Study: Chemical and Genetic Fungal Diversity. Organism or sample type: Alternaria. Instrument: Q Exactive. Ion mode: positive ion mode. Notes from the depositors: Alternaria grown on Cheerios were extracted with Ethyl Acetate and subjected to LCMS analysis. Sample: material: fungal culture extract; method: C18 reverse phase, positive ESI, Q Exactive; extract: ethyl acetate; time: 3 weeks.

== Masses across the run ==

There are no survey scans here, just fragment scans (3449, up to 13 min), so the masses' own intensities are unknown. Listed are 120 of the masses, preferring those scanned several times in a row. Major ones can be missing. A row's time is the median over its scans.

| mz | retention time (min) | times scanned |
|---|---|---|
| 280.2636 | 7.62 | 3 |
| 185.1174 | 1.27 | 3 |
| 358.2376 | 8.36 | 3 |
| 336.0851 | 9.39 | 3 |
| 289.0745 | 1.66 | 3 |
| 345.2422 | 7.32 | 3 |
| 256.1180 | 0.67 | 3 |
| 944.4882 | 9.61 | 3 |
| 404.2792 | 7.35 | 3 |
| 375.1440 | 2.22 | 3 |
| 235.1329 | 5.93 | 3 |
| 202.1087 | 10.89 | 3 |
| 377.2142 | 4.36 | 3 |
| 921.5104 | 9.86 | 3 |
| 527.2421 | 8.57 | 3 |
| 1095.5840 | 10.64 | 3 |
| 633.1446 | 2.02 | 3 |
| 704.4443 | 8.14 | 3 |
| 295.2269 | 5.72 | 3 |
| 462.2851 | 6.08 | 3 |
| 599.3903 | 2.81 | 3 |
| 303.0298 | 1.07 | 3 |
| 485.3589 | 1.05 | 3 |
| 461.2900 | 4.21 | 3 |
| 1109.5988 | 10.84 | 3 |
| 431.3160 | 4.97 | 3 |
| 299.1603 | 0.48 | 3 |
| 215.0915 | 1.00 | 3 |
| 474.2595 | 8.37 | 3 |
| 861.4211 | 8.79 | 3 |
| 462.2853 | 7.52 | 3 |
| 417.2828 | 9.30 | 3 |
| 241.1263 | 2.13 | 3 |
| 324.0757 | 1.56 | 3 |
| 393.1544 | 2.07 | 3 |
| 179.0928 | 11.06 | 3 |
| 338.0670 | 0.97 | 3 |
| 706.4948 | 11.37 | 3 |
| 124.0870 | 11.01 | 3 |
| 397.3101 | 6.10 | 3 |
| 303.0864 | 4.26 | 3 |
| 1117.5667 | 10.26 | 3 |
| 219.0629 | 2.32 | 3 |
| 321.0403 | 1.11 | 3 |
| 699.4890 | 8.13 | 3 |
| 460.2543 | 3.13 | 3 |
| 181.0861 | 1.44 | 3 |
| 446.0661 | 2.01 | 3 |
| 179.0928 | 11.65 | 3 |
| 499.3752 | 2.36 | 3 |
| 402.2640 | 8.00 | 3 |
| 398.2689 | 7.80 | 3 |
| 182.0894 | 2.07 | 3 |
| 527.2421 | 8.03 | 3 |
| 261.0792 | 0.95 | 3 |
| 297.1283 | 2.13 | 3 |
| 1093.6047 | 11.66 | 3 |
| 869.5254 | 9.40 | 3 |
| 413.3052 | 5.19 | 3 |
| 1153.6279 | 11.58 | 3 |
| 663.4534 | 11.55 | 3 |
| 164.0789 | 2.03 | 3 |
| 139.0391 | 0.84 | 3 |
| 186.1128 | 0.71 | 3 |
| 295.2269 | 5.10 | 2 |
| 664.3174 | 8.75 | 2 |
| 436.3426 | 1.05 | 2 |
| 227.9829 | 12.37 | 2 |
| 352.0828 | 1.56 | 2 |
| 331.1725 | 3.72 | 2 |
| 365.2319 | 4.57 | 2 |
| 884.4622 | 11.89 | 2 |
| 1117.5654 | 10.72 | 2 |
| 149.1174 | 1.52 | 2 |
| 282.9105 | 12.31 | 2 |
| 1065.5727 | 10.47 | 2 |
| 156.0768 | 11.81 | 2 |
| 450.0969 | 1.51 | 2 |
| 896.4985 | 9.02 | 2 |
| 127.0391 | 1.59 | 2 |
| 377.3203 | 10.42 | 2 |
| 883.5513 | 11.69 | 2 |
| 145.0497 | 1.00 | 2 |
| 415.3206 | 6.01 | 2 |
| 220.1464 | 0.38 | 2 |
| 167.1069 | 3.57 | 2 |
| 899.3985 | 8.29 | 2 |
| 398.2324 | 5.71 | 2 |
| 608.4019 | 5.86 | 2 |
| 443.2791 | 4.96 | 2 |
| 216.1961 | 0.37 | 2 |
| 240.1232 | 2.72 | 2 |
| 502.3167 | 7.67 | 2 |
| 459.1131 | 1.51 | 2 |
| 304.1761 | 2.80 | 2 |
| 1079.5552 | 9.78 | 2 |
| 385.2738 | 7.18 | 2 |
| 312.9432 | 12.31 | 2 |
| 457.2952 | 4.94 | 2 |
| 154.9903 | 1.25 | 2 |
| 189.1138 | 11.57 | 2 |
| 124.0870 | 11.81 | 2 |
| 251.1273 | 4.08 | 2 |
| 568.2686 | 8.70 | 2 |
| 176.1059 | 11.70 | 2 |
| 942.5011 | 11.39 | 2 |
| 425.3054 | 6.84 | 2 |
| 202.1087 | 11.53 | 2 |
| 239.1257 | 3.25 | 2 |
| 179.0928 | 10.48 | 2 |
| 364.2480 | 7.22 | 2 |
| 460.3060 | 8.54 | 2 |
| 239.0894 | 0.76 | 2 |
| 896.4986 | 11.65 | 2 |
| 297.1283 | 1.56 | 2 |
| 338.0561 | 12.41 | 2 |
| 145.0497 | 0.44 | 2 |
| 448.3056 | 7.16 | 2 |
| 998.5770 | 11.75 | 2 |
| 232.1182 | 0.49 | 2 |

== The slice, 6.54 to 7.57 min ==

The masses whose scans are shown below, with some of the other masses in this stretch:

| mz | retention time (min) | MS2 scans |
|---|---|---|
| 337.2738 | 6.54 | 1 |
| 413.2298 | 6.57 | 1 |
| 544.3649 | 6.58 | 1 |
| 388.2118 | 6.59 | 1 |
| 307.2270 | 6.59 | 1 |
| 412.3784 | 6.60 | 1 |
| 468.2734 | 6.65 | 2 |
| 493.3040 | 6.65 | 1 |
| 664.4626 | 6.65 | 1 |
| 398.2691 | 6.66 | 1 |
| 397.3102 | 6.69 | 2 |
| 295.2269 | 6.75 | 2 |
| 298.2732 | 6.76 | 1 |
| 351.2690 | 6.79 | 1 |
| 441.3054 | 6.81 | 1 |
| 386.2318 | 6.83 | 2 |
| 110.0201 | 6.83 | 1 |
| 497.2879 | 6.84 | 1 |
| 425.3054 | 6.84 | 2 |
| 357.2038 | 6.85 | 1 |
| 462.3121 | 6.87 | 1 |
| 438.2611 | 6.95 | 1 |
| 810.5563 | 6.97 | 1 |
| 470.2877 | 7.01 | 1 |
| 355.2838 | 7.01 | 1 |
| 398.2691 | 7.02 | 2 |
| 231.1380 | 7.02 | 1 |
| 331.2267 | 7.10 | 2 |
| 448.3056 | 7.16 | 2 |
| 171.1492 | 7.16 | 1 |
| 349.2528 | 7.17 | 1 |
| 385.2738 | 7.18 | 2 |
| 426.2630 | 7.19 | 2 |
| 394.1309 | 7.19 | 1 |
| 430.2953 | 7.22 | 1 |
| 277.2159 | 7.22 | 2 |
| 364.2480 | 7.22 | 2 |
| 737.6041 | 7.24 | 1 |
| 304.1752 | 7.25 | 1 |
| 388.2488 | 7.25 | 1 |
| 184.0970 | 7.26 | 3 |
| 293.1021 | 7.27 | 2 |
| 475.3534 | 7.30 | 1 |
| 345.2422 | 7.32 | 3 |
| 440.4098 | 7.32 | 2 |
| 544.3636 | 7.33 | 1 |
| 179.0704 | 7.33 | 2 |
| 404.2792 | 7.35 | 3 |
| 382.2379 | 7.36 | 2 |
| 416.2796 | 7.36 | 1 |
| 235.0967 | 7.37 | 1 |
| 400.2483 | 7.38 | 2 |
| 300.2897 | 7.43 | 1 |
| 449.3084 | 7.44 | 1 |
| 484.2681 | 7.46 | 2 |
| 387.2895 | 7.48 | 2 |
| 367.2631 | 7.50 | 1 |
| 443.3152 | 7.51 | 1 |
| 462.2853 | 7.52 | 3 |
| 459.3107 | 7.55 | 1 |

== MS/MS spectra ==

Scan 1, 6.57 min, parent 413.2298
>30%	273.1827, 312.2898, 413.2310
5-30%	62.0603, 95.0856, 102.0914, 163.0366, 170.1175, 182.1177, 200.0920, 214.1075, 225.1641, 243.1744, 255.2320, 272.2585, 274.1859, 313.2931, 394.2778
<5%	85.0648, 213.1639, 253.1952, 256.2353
Composition C23H34NaO5+; not identified further. This scan alone may not settle the call.

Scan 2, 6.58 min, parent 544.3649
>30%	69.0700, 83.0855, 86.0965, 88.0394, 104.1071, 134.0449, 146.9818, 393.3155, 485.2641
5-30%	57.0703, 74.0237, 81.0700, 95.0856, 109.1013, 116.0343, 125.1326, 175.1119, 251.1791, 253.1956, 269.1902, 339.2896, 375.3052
Tentative composition C32H50NO6+. This ion alone may not settle the call.
Peak formulas, by exact mass: m/z 57.0703 C4H9+; m/z 69.0700 C5H9+; m/z 74.0237 C2H4NO2+; m/z 81.0700 C6H9+; m/z 83.0855 C6H11+; m/z 86.0965 C5H12N+; m/z 88.0394 C3H6NO2+; m/z 95.0856 C7H11+; m/z 104.1071 C5H14NO+; m/z 109.1013 C8H13+; m/z 116.0343 C4H6NO3+; m/z 125.1326 C9H17+; m/z 134.0449 C4H8NO4+; m/z 175.1119 C12H15O+; m/z 251.1791 C19H23+; m/z 253.1956 C19H25+; m/z 269.1902 C19H25O+; m/z 339.2896 C21H39O3+; m/z 375.3052 C28H39+ (loss of C4H11NO6); m/z 393.3155 C28H41O+ (loss of C4H9NO5)

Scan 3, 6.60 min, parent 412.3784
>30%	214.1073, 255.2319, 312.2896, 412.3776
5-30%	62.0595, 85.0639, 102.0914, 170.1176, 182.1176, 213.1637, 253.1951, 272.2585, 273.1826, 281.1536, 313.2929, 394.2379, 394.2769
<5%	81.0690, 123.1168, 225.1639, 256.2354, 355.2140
Tentative composition C25H50NO3+.
Structure candidates for C25H49NO3 [M+H]+, most likely first: CCCCCCCCCCCCCC(=O)OCCN1C(C)(C)CC(O)CC1(C)C (in silico) 0.15; something else 0.85
Peak formulas, by exact mass: m/z 62.0595 C2H8NO+; m/z 81.0690 C6H9+; m/z 85.0639 C5H9O+; m/z 102.0914 C5H12NO+; m/z 123.1168 C9H15+; m/z 170.1176 C9H16NO2+; m/z 182.1176 C10H16NO2+; m/z 213.1637 C16H21+; m/z 255.2319 C16H31O2+ (loss of C9H19NO); m/z 272.2585 C16H34NO2+ (loss of C9H16O); m/z 312.2896 C19H38NO2+ (loss of C6H12O); m/z 412.3776 C25H50NO3+ (precursor)

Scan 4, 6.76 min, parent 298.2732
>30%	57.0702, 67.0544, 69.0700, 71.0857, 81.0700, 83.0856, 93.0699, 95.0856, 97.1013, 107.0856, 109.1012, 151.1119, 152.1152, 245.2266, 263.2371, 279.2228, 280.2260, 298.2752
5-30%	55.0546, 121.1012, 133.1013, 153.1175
Tentative composition C18H36NO2+.
Peak formulas, by exact mass: m/z 55.0546 C4H7+; m/z 57.0702 C4H9+; m/z 67.0544 C5H7+; m/z 69.0700 C5H9+; m/z 71.0857 C5H11+; m/z 81.0700 C6H9+; m/z 83.0856 C6H11+; m/z 93.0699 C7H9+; m/z 95.0856 C7H11+; m/z 97.1013 C7H13+; m/z 107.0856 C8H11+; m/z 109.1012 C8H13+ (loss of C10H23NO2); m/z 121.1012 C9H13+; m/z 133.1013 C10H13+; m/z 151.1119 C10H15O+; m/z 245.2266 C18H29+ (loss of 2 H2O + NH3); m/z 263.2371 C18H31O+ (loss of H2O + NH3); m/z 298.2752 C18H36NO2+ (precursor)

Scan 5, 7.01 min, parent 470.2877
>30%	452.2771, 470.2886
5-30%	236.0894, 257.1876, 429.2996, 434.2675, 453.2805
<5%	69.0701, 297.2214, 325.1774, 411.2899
C26H41NNaO5+; most likely C26H41NO5 as [M+Na]+. No structure assigned.
Peak formulas, by exact mass: m/z 69.0701 C5H9+; m/z 236.0894 C10H15NNaO4+; m/z 257.1876 C16H26NaO+; m/z 325.1774 C19H26NaO3+ (loss of C7H15NO2); m/z 452.2771 C26H39NNaO4+ (loss of H2O); m/z 470.2886 C26H41NNaO5+ (precursor)

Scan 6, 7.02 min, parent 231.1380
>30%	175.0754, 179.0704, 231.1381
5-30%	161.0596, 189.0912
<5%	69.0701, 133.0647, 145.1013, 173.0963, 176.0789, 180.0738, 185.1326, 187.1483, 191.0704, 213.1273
Composition C15H19O2+; not identified further.
Peak formulas, by exact mass: m/z 161.0596 C10H9O2+ (loss of C5H10); m/z 175.0754 C11H11O2+ (loss of C4H8); m/z 187.1483 C14H19+ (loss of CO2); m/z 189.0912 C12H13O2+ (loss of C3H6); m/z 213.1273 C15H17O+ (loss of H2O); m/z 231.1381 C15H19O2+ (precursor)

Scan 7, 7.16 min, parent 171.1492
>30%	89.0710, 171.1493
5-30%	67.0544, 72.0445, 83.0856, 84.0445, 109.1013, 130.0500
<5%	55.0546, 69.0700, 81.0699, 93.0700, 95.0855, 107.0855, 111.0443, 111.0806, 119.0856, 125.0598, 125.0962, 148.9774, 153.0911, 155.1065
C9H19N2O+; most likely C9H18N2O as [M+H]+. No structure assigned.
Structure candidates for C9H18N2O [M+H]+, most likely first: 3-Cyclohexyl-1,1-dimethylurea, CN(C)C(=O)NC1CCCCC1 0.14; something else 0.86
Peak formulas, by exact mass: m/z 55.0546 C4H7+ (loss of C5H12N2O); m/z 67.0544 C5H7+ (loss of C4H12N2O); m/z 72.0445 C3H6NO+ (loss of C6H13N); m/z 83.0856 C6H11+ (loss of C3H8N2O); m/z 84.0445 C4H6NO+ (loss of C5H13N); m/z 89.0710 C3H9N2O+ (loss of C6H10); m/z 95.0855 C7H11+ (loss of C2H8N2O); m/z 107.0855 C8H11+; m/z 109.1013 C8H13+ (loss of CH6N2O); m/z 171.1493 C9H19N2O+ (precursor)

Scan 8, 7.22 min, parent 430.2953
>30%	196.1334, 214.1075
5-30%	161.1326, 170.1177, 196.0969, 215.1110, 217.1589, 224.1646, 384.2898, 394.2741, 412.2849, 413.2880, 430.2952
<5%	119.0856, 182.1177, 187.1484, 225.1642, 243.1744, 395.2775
Composition C26H40NO4+; not identified further.
Peak formulas, by exact mass: m/z 161.1326 C12H17+; m/z 170.1177 C9H16NO2+; m/z 182.1177 C10H16NO2+; m/z 196.0969 C10H14NO3+; m/z 196.1334 C11H18NO2+; m/z 214.1075 C10H16NO4+; m/z 217.1589 C15H21O+; m/z 224.1646 C13H22NO2+; m/z 243.1744 C17H23O+ (loss of C9H17NO3); m/z 384.2898 C25H38NO2+ (loss of CH2O2); m/z 394.2741 C26H36NO2+ (loss of 2 H2O); m/z 412.2849 C26H38NO3+ (loss of H2O); m/z 430.2952 C26H40NO4+ (precursor)

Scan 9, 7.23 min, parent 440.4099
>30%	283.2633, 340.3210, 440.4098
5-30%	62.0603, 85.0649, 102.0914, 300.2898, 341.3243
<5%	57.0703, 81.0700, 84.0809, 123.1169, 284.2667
C27H54NO3+; most likely C27H53NO3 as [M+H]+. No structure assigned.
Structure candidates for C27H53NO3 [M+H]+, most likely first: CCCCCCCCCCCCCCCC(=O)OCCN1C(C)(C)CC(O)CC1(C)C (in silico) 0.20; something else 0.80
Peak formulas, by exact mass: m/z 57.0703 C4H9+; m/z 62.0603 C2H8NO+; m/z 85.0649 C5H9O+; m/z 102.0914 C5H12NO+; m/z 123.1169 C9H15+; m/z 283.2633 C18H35O2+ (loss of C9H19NO); m/z 300.2898 C18H38NO2+ (loss of C9H16O); m/z 340.3210 C21H42NO2+ (loss of C6H12O); m/z 440.4098 C27H54NO3+ (precursor)

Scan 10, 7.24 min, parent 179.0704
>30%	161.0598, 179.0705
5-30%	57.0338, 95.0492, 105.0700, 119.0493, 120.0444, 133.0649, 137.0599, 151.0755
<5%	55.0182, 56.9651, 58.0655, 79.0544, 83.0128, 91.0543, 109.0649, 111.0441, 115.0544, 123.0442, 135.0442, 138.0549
C10H11O3+; most likely C10H10O3 as [M+H]+. No structure assigned.
Peak formulas, by exact mass: m/z 55.0182 C3H3O+ (loss of C7H8O2); m/z 57.0338 C3H5O+ (loss of C7H6O2); m/z 79.0544 C6H7+ (loss of C4H4O3); m/z 83.0128 C4H3O2+ (loss of C6H8O); m/z 91.0543 C7H7+ (loss of C3H4O3); m/z 95.0492 C6H7O+ (loss of C4H4O2); m/z 105.0700 C8H9+ (loss of C2H2O3); m/z 109.0649 C7H9O+ (loss of C3H2O2); m/z 111.0441 C6H7O2+ (loss of C4H4O); m/z 115.0544 C9H7+ (loss of CH2O2 + H2O); m/z 119.0493 C8H7O+ (loss of C2H4O2); m/z 123.0442 C7H7O2+ (loss of C3H4O); m/z 133.0649 C9H9O+ (loss of CH2O2); m/z 135.0442 C8H7O2+ (loss of C2H4O); m/z 137.0599 C8H9O2+ (loss of C2H2O); m/z 151.0755 C9H11O2+ (loss of CO); m/z 161.0598 C10H9O2+ (loss of H2O); m/z 179.0705 C10H11O3+ (precursor)

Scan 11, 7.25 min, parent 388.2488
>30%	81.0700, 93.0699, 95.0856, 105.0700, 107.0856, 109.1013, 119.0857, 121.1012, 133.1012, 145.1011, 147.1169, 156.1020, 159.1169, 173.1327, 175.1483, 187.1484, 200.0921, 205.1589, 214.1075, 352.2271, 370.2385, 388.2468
C23H34NO4+; most likely C23H33NO4 as [M+H]+. No structure assigned.
Peak formulas, by exact mass: m/z 81.0700 C6H9+; m/z 93.0699 C7H9+; m/z 95.0856 C7H11+; m/z 105.0700 C8H9+; m/z 107.0856 C8H11+; m/z 109.1013 C8H13+; m/z 119.0857 C9H11+; m/z 121.1012 C9H13+; m/z 133.1012 C10H13+; m/z 145.1011 C11H13+; m/z 147.1169 C11H15+; m/z 156.1020 C8H14NO2+; m/z 159.1169 C12H15+; m/z 173.1327 C13H17+; m/z 175.1483 C13H19+; m/z 187.1484 C14H19+; m/z 200.0921 C9H14NO4+ (loss of C14H20); m/z 205.1589 C14H21O+ (loss of C9H13NO3); m/z 214.1075 C10H16NO4+ (loss of C13H18); m/z 352.2271 C23H30NO2+ (loss of 2 H2O); m/z 370.2385 C23H32NO3+ (loss of H2O); m/z 388.2468 C23H34NO4+ (precursor)

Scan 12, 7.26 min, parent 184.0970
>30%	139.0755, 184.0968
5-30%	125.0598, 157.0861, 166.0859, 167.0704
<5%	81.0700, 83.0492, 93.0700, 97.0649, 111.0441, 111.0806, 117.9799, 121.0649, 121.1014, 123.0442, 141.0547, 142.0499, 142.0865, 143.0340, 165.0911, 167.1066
C9H14NO3+; most likely C9H13NO3 as [M+H]+. No structure assigned.
Structure candidates for C9H13NO3 [M+H]+, most likely first: 3-Aipta, CC(=O)C1=C(O)C(C(C)C)NC1=O 0.20; something else 0.80
Peak formulas, by exact mass: m/z 81.0700 C6H9+ (loss of C3H5NO3); m/z 83.0492 C5H7O+ (loss of C4H7NO2); m/z 93.0700 C7H9+ (loss of C2H5NO3); m/z 97.0649 C6H9O+ (loss of C3H5NO2); m/z 111.0441 C6H7O2+ (loss of C3H7NO); m/z 111.0806 C7H11O+ (loss of C2H3NO2); m/z 121.0649 C8H9O+ (loss of CH5NO2); m/z 123.0442 C7H7O2+ (loss of C2H7NO); m/z 125.0598 C7H9O2+ (loss of C2H5NO); m/z 139.0755 C8H11O2+ (loss of CH3NO); m/z 141.0547 C7H9O3+ (loss of C2H5N); m/z 142.0499 C6H8NO3+ (loss of C3H6); m/z 142.0865 C7H12NO2+ (loss of C2H2O); m/z 157.0861 C8H13O3+ (loss of HCN); m/z 166.0859 C9H12NO2+ (loss of H2O); m/z 167.0704 C9H11O3+ (loss of NH3); m/z 184.0968 C9H14NO3+ (precursor)

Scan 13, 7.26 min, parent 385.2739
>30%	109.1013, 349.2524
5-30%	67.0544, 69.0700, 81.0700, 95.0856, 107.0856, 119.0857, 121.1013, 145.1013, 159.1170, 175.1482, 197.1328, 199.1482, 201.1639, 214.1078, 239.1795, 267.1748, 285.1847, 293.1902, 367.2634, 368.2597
Composition C25H37O3+; not identified further.
Peak formulas, by exact mass: m/z 67.0544 C5H7+; m/z 69.0700 C5H9+; m/z 81.0700 C6H9+; m/z 95.0856 C7H11+; m/z 107.0856 C8H11+; m/z 109.1013 C8H13+; m/z 119.0857 C9H11+; m/z 121.1013 C9H13+; m/z 145.1013 C11H13+; m/z 159.1170 C12H15+; m/z 175.1482 C13H19+; m/z 197.1328 C15H17+ (loss of C10H20O3); m/z 199.1482 C15H19+ (loss of C10H18O3); m/z 201.1639 C15H21+ (loss of C10H16O3); m/z 239.1795 C18H23+ (loss of C7H14O3); m/z 267.1748 C19H23O+ (loss of C6H14O2); m/z 285.1847 C19H25O2+ (loss of C6H12O); m/z 349.2524 C25H33O+ (loss of 2 H2O); m/z 367.2634 C25H35O2+ (loss of H2O)

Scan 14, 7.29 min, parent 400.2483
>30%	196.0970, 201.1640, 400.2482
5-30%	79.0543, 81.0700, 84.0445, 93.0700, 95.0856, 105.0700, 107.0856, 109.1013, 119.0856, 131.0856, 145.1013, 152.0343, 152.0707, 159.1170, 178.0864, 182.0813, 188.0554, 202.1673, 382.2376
C24H33NO4, [M+H]+: Altersetin or an isomer (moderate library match). CC=CC=CC1C=CC2CC(C)CCC2C1(C)C(O)=C1C(=O)C(C(C)O)N=C1O Could also be CC=CC=CC1C=CC2CC(C)CCC2C1(C)C(=O)c1c(O)[nH]c(C(C)O)c1O.
Peak formulas, by exact mass: m/z 79.0543 C6H7+; m/z 81.0700 C6H9+; m/z 84.0445 C4H6NO+; m/z 93.0700 C7H9+; m/z 95.0856 C7H11+; m/z 105.0700 C8H9+; m/z 107.0856 C8H11+; m/z 109.1013 C8H13+; m/z 119.0856 C9H11+; m/z 131.0856 C10H11+; m/z 145.1013 C11H13+; m/z 152.0343 C7H6NO3+; m/z 152.0707 C8H10NO2+; m/z 159.1170 C12H15+; m/z 178.0864 C10H12NO2+; m/z 182.0813 C9H12NO3+; m/z 196.0970 C10H14NO3+; m/z 201.1640 C15H21+ (loss of C9H13NO4); m/z 382.2376 C24H32NO3+ (loss of H2O); m/z 400.2482 C24H34NO4+ (precursor)

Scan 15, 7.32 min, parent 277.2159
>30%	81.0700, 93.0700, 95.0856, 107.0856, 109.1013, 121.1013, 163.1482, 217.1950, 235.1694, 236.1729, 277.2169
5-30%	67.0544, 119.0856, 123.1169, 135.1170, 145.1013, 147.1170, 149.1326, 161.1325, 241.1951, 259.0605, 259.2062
Composition C18H29O2+; not identified further.
Peak formulas, by exact mass: m/z 67.0544 C5H7+; m/z 81.0700 C6H9+ (loss of C12H20O2); m/z 93.0700 C7H9+ (loss of C11H20O2); m/z 95.0856 C7H11+ (loss of C11H18O2); m/z 107.0856 C8H11+ (loss of C10H18O2); m/z 109.1013 C8H13+ (loss of C10H16O2); m/z 119.0856 C9H11+ (loss of C9H18O2); m/z 121.1013 C9H13+ (loss of C9H16O2); m/z 123.1169 C9H15+ (loss of C9H14O2); m/z 135.1170 C10H15+ (loss of C8H14O2); m/z 145.1013 C11H13+ (loss of C7H16O2); m/z 147.1170 C11H15+ (loss of C7H14O2); m/z 149.1326 C11H17+ (loss of C7H12O2); m/z 161.1325 C12H17+ (loss of C6H12O2); m/z 163.1482 C12H19+ (loss of C6H10O2); m/z 217.1950 C16H25+ (loss of C2H4O2); m/z 235.1694 C15H23O2+ (loss of C3H6); m/z 241.1951 C18H25+ (loss of 2 H2O); m/z 259.2062 C18H27O+ (loss of H2O); m/z 277.2169 C18H29O2+ (precursor)

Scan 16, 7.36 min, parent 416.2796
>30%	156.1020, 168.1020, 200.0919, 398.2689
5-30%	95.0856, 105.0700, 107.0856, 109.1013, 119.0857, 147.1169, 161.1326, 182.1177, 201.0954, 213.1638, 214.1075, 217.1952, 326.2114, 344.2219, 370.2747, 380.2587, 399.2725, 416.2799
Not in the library, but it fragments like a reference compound (CCC(C)c1c(O)c(C(=O)C2C3C(C)CC(C)CC3C=CC2C2(C)OC2C)c(O)n1C) offset by -14.0157 = -CH2. Likely C25H37NO4, observed as [M+H]+. Suggests one CH2 fewer (demethylated form or lower homolog). The link is tentative.
Peak formulas, by exact mass: m/z 95.0856 C7H11+; m/z 105.0700 C8H9+; m/z 107.0856 C8H11+; m/z 109.1013 C8H13+; m/z 119.0857 C9H11+; m/z 147.1169 C11H15+; m/z 156.1020 C8H14NO2+; m/z 161.1326 C12H17+; m/z 168.1020 C9H14NO2+; m/z 182.1177 C10H16NO2+; m/z 200.0919 C9H14NO4+; m/z 213.1638 C16H21+; m/z 214.1075 C10H16NO4+; m/z 217.1952 C16H25+ (loss of C9H13NO4); m/z 326.2114 C21H28NO2+ (loss of C4H10O2); m/z 344.2219 C21H30NO3+ (loss of C4H8O); m/z 370.2747 C24H36NO2+ (loss of CH2O2); m/z 380.2587 C25H34NO2+ (loss of 2 H2O); m/z 398.2689 C25H36NO3+ (loss of H2O); m/z 416.2799 C25H38NO4+ (precursor)

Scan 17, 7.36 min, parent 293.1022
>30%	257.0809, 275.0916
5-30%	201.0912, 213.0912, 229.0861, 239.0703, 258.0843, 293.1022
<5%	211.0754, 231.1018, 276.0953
[M+H]+, C15H16O6, OC1CC2(C)OC(=O)c3c(O)cc(OC)cc3C2=CC1O, Altenuene [level 2].
Peak formulas, by exact mass: m/z 213.0912 C14H13O2+ (loss of CH4O4); m/z 229.0861 C14H13O3+ (loss of CH2O2 + H2O); m/z 231.1018 C14H15O3+ (loss of CH2O3); m/z 239.0703 C15H11O3+ (loss of 3 H2O); m/z 257.0809 C15H13O4+ (loss of 2 H2O); m/z 275.0916 C15H15O5+ (loss of H2O); m/z 293.1022 C15H17O6+ (precursor)

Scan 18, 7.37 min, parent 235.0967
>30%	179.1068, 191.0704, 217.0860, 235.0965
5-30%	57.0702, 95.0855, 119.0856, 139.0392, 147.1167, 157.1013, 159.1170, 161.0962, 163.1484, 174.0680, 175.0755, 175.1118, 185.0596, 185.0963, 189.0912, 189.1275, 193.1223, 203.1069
Composition C13H15O4+; not identified further.
Peak formulas, by exact mass: m/z 57.0702 C4H9+ (loss of C9H6O4); m/z 95.0855 C7H11+ (loss of C6H4O4); m/z 119.0856 C9H11+ (loss of C4H4O4); m/z 139.0392 C7H7O3+ (loss of C6H8O); m/z 147.1167 C11H15+ (loss of C2O4); m/z 157.1013 C12H13+ (loss of CH2O4); m/z 161.0962 C11H13O+ (loss of C2H2O3); m/z 174.0680 C11H10O2+•; m/z 175.0755 C11H11O2+ (loss of C2H4O2); m/z 179.1068 C11H15O2+ (loss of C2O2); m/z 185.0596 C12H9O2+; m/z 189.0912 C12H13O2+ (loss of CH2O2); m/z 191.0704 C11H11O3+ (loss of C2H4O); m/z 217.0860 C13H13O3+ (loss of H2O); m/z 235.0965 C13H15O4+ (precursor)

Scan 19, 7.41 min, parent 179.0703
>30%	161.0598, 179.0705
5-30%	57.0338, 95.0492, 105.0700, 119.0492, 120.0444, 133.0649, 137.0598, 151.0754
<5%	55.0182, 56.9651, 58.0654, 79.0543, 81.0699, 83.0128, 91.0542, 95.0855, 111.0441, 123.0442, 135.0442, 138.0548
C10H11O3+; most likely C10H10O3 as [M+H]+. No structure assigned.
Peak formulas, by exact mass: m/z 55.0182 C3H3O+ (loss of C7H8O2); m/z 57.0338 C3H5O+ (loss of C7H6O2); m/z 79.0543 C6H7+ (loss of C4H4O3); m/z 81.0699 C6H9+ (loss of C4H2O3); m/z 83.0128 C4H3O2+ (loss of C6H8O); m/z 91.0542 C7H7+ (loss of C3H4O3); m/z 95.0492 C6H7O+ (loss of C4H4O2); m/z 95.0855 C7H11+ (loss of C3O3); m/z 105.0700 C8H9+ (loss of C2H2O3); m/z 111.0441 C6H7O2+ (loss of C4H4O); m/z 119.0492 C8H7O+ (loss of C2H4O2); m/z 123.0442 C7H7O2+ (loss of C3H4O); m/z 133.0649 C9H9O+ (loss of CH2O2); m/z 135.0442 C8H7O2+ (loss of C2H4O); m/z 137.0598 C8H9O2+ (loss of C2H2O); m/z 151.0754 C9H11O2+ (loss of CO); m/z 161.0598 C10H9O2+ (loss of H2O); m/z 179.0705 C10H11O3+ (precursor)

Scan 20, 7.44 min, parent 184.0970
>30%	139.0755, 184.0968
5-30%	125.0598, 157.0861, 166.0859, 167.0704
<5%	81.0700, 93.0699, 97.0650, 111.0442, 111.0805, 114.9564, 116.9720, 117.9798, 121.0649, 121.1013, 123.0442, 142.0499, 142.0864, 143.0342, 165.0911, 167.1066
Composition C9H14NO3+; not identified further.
Peak formulas, by exact mass: m/z 81.0700 C6H9+ (loss of C3H5NO3); m/z 93.0699 C7H9+ (loss of C2H5NO3); m/z 97.0650 C6H9O+ (loss of C3H5NO2); m/z 111.0442 C6H7O2+ (loss of C3H7NO); m/z 111.0805 C7H11O+ (loss of C2H3NO2); m/z 121.0649 C8H9O+ (loss of CH5NO2); m/z 123.0442 C7H7O2+ (loss of C2H7NO); m/z 125.0598 C7H9O2+ (loss of C2H5NO); m/z 139.0755 C8H11O2+ (loss of CH3NO); m/z 142.0499 C6H8NO3+ (loss of C3H6); m/z 142.0864 C7H12NO2+ (loss of C2H2O); m/z 157.0861 C8H13O3+ (loss of HCN); m/z 166.0859 C9H12NO2+ (loss of H2O); m/z 167.0704 C9H11O3+ (loss of NH3); m/z 184.0968 C9H14NO3+ (precursor)

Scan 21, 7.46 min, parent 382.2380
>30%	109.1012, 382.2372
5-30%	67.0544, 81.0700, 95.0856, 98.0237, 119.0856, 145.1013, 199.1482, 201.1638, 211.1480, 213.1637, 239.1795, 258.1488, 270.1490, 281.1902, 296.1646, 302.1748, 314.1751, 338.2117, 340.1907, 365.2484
Composition C24H32NO3+; not identified further.
Peak formulas, by exact mass: m/z 67.0544 C5H7+; m/z 81.0700 C6H9+; m/z 95.0856 C7H11+; m/z 98.0237 C4H4NO2+; m/z 109.1012 C8H13+; m/z 119.0856 C9H11+; m/z 145.1013 C11H13+; m/z 199.1482 C15H19+ (loss of C9H13NO3); m/z 201.1638 C15H21+ (loss of C9H11NO3); m/z 211.1480 C16H19+ (loss of C8H13NO3); m/z 213.1637 C16H21+ (loss of C8H11NO3); m/z 239.1795 C18H23+ (loss of C6H9NO3); m/z 258.1488 C16H20NO2+ (loss of C8H12O); m/z 270.1490 C17H20NO2+ (loss of C7H12O); m/z 281.1902 C20H25O+ (loss of C4H7NO2); m/z 296.1646 C19H22NO2+ (loss of C5H10O); m/z 302.1748 C18H24NO3+ (loss of C6H8); m/z 314.1751 C19H24NO3+ (loss of C5H8); m/z 338.2117 C22H28NO2+ (loss of C2H4O); m/z 340.1907 C21H26NO3+ (loss of C3H6); m/z 382.2372 C24H32NO3+ (precursor)

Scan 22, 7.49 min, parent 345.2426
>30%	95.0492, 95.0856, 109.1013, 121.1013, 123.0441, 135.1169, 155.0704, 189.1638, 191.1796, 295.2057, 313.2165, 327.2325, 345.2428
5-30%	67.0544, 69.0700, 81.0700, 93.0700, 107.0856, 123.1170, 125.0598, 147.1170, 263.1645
Composition C22H33O3+; not identified further.
Peak formulas, by exact mass: m/z 67.0544 C5H7+; m/z 69.0700 C5H9+; m/z 81.0700 C6H9+; m/z 93.0700 C7H9+; m/z 95.0492 C6H7O+; m/z 95.0856 C7H11+; m/z 107.0856 C8H11+; m/z 109.1013 C8H13+; m/z 121.1013 C9H13+; m/z 123.0441 C7H7O2+; m/z 123.1170 C9H15+; m/z 125.0598 C7H9O2+; m/z 135.1169 C10H15+; m/z 147.1170 C11H15+ (loss of C11H18O3); m/z 155.0704 C8H11O3+ (loss of C14H22); m/z 189.1638 C14H21+ (loss of C8H12O3); m/z 191.1796 C14H23+ (loss of C8H10O3); m/z 263.1645 C16H23O3+ (loss of C6H10); m/z 295.2057 C21H27O+; m/z 313.2165 C21H29O2+ (loss of CH4O); m/z 327.2325 C22H31O2+ (loss of H2O); m/z 345.2428 C22H33O3+ (precursor)

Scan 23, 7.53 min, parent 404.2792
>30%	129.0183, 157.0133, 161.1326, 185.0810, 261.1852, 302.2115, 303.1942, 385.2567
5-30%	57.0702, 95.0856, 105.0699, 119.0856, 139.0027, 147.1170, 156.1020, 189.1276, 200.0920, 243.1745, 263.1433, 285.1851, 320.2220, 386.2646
Tentative composition C24H38NO4+. This ion alone may not settle the call.
Peak formulas, by exact mass: m/z 57.0702 C4H9+; m/z 95.0856 C7H11+; m/z 105.0699 C8H9+; m/z 119.0856 C9H11+; m/z 129.0183 C5H5O4+; m/z 147.1170 C11H15+; m/z 156.1020 C8H14NO2+; m/z 161.1326 C12H17+; m/z 185.0810 C9H13O4+; m/z 189.1276 C13H17O+; m/z 200.0920 C9H14NO4+; m/z 243.1745 C17H23O+ (loss of C7H15NO3); m/z 261.1852 C17H25O2+ (loss of C7H13NO2); m/z 285.1851 C19H25O2+ (loss of C5H13NO2); m/z 302.2115 C19H28NO2+ (loss of C5H10O2); m/z 320.2220 C19H30NO3+ (loss of C5H8O)

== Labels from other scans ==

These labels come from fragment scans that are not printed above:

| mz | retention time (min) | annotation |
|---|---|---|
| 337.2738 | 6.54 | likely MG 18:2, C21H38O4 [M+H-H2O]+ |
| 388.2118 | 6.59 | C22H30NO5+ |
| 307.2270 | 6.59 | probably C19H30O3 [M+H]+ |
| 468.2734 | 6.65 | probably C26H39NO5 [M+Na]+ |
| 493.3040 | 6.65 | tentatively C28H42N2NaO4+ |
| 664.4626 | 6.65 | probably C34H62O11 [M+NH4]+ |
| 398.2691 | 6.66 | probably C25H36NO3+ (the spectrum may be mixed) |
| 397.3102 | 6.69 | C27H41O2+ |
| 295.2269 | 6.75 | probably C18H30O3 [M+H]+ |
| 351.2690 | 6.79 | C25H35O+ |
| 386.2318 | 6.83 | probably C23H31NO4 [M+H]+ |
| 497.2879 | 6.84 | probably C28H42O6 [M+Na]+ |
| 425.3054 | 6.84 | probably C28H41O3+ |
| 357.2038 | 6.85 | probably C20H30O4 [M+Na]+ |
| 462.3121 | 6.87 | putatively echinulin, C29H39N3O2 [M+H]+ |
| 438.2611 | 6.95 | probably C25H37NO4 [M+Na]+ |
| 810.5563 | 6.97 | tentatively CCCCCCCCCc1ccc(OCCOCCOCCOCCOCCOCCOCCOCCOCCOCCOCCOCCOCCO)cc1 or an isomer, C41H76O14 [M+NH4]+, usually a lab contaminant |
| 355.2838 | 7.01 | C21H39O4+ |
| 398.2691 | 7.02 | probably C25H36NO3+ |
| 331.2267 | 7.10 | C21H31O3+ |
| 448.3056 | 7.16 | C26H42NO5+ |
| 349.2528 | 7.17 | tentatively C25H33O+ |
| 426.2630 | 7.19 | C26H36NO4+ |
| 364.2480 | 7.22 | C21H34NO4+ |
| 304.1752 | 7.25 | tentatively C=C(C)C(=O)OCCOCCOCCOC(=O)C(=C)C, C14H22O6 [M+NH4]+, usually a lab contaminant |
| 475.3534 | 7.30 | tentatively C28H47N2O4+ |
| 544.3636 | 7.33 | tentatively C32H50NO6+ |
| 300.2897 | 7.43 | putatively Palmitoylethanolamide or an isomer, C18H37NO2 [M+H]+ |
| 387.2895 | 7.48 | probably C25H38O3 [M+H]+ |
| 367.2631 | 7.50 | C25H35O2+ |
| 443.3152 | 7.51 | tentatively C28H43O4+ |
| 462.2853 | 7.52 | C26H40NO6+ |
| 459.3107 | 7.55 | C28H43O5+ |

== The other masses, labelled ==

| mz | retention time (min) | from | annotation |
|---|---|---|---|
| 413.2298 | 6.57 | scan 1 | probably C23H34NaO5+ |
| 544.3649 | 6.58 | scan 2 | tentatively C32H50NO6+ |
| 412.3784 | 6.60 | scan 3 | tentatively C25H50NO3+ |
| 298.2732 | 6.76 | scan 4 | tentatively C18H36NO2+ |
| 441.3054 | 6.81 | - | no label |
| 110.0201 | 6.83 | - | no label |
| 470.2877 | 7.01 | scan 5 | probably C26H41NO5 [M+Na]+ |
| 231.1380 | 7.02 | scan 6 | C15H19O2+ |
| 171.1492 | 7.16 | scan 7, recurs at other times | probably C9H18N2O [M+H]+ (perhaps background, or a peak's tail) |
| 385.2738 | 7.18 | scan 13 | C25H37O3+ |
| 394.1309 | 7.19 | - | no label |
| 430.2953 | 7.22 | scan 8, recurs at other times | C26H40NO4+ (perhaps background, or a peak's tail) |
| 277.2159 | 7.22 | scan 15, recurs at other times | C18H29O2+ (perhaps background, or a peak's tail) |
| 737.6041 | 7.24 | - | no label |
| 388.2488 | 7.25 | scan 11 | probably C23H33NO4 [M+H]+ |
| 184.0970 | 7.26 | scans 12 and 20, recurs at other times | probably C9H13NO3 [M+H]+ (perhaps background, or a peak's tail) |
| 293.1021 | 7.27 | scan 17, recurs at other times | putatively Altenuene, C15H16O6 [M+H]+ (perhaps background, or a peak's tail) |
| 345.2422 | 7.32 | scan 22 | C22H33O3+ |
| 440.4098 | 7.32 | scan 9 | probably C27H53NO3 [M+H]+ |
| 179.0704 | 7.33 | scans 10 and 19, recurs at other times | probably C10H10O3 [M+H]+ (perhaps background, or a peak's tail) |
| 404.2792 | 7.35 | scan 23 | tentatively C24H38NO4+ |
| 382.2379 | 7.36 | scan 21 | C24H32NO3+ |
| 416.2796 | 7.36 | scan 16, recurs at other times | probably C25H37NO4 [M+H]+ (perhaps background, or a peak's tail) |
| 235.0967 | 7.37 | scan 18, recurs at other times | C13H15O4+ (perhaps background, or a peak's tail) |
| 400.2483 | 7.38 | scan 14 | tentatively Altersetin or an isomer, C24H33NO4 [M+H]+ |
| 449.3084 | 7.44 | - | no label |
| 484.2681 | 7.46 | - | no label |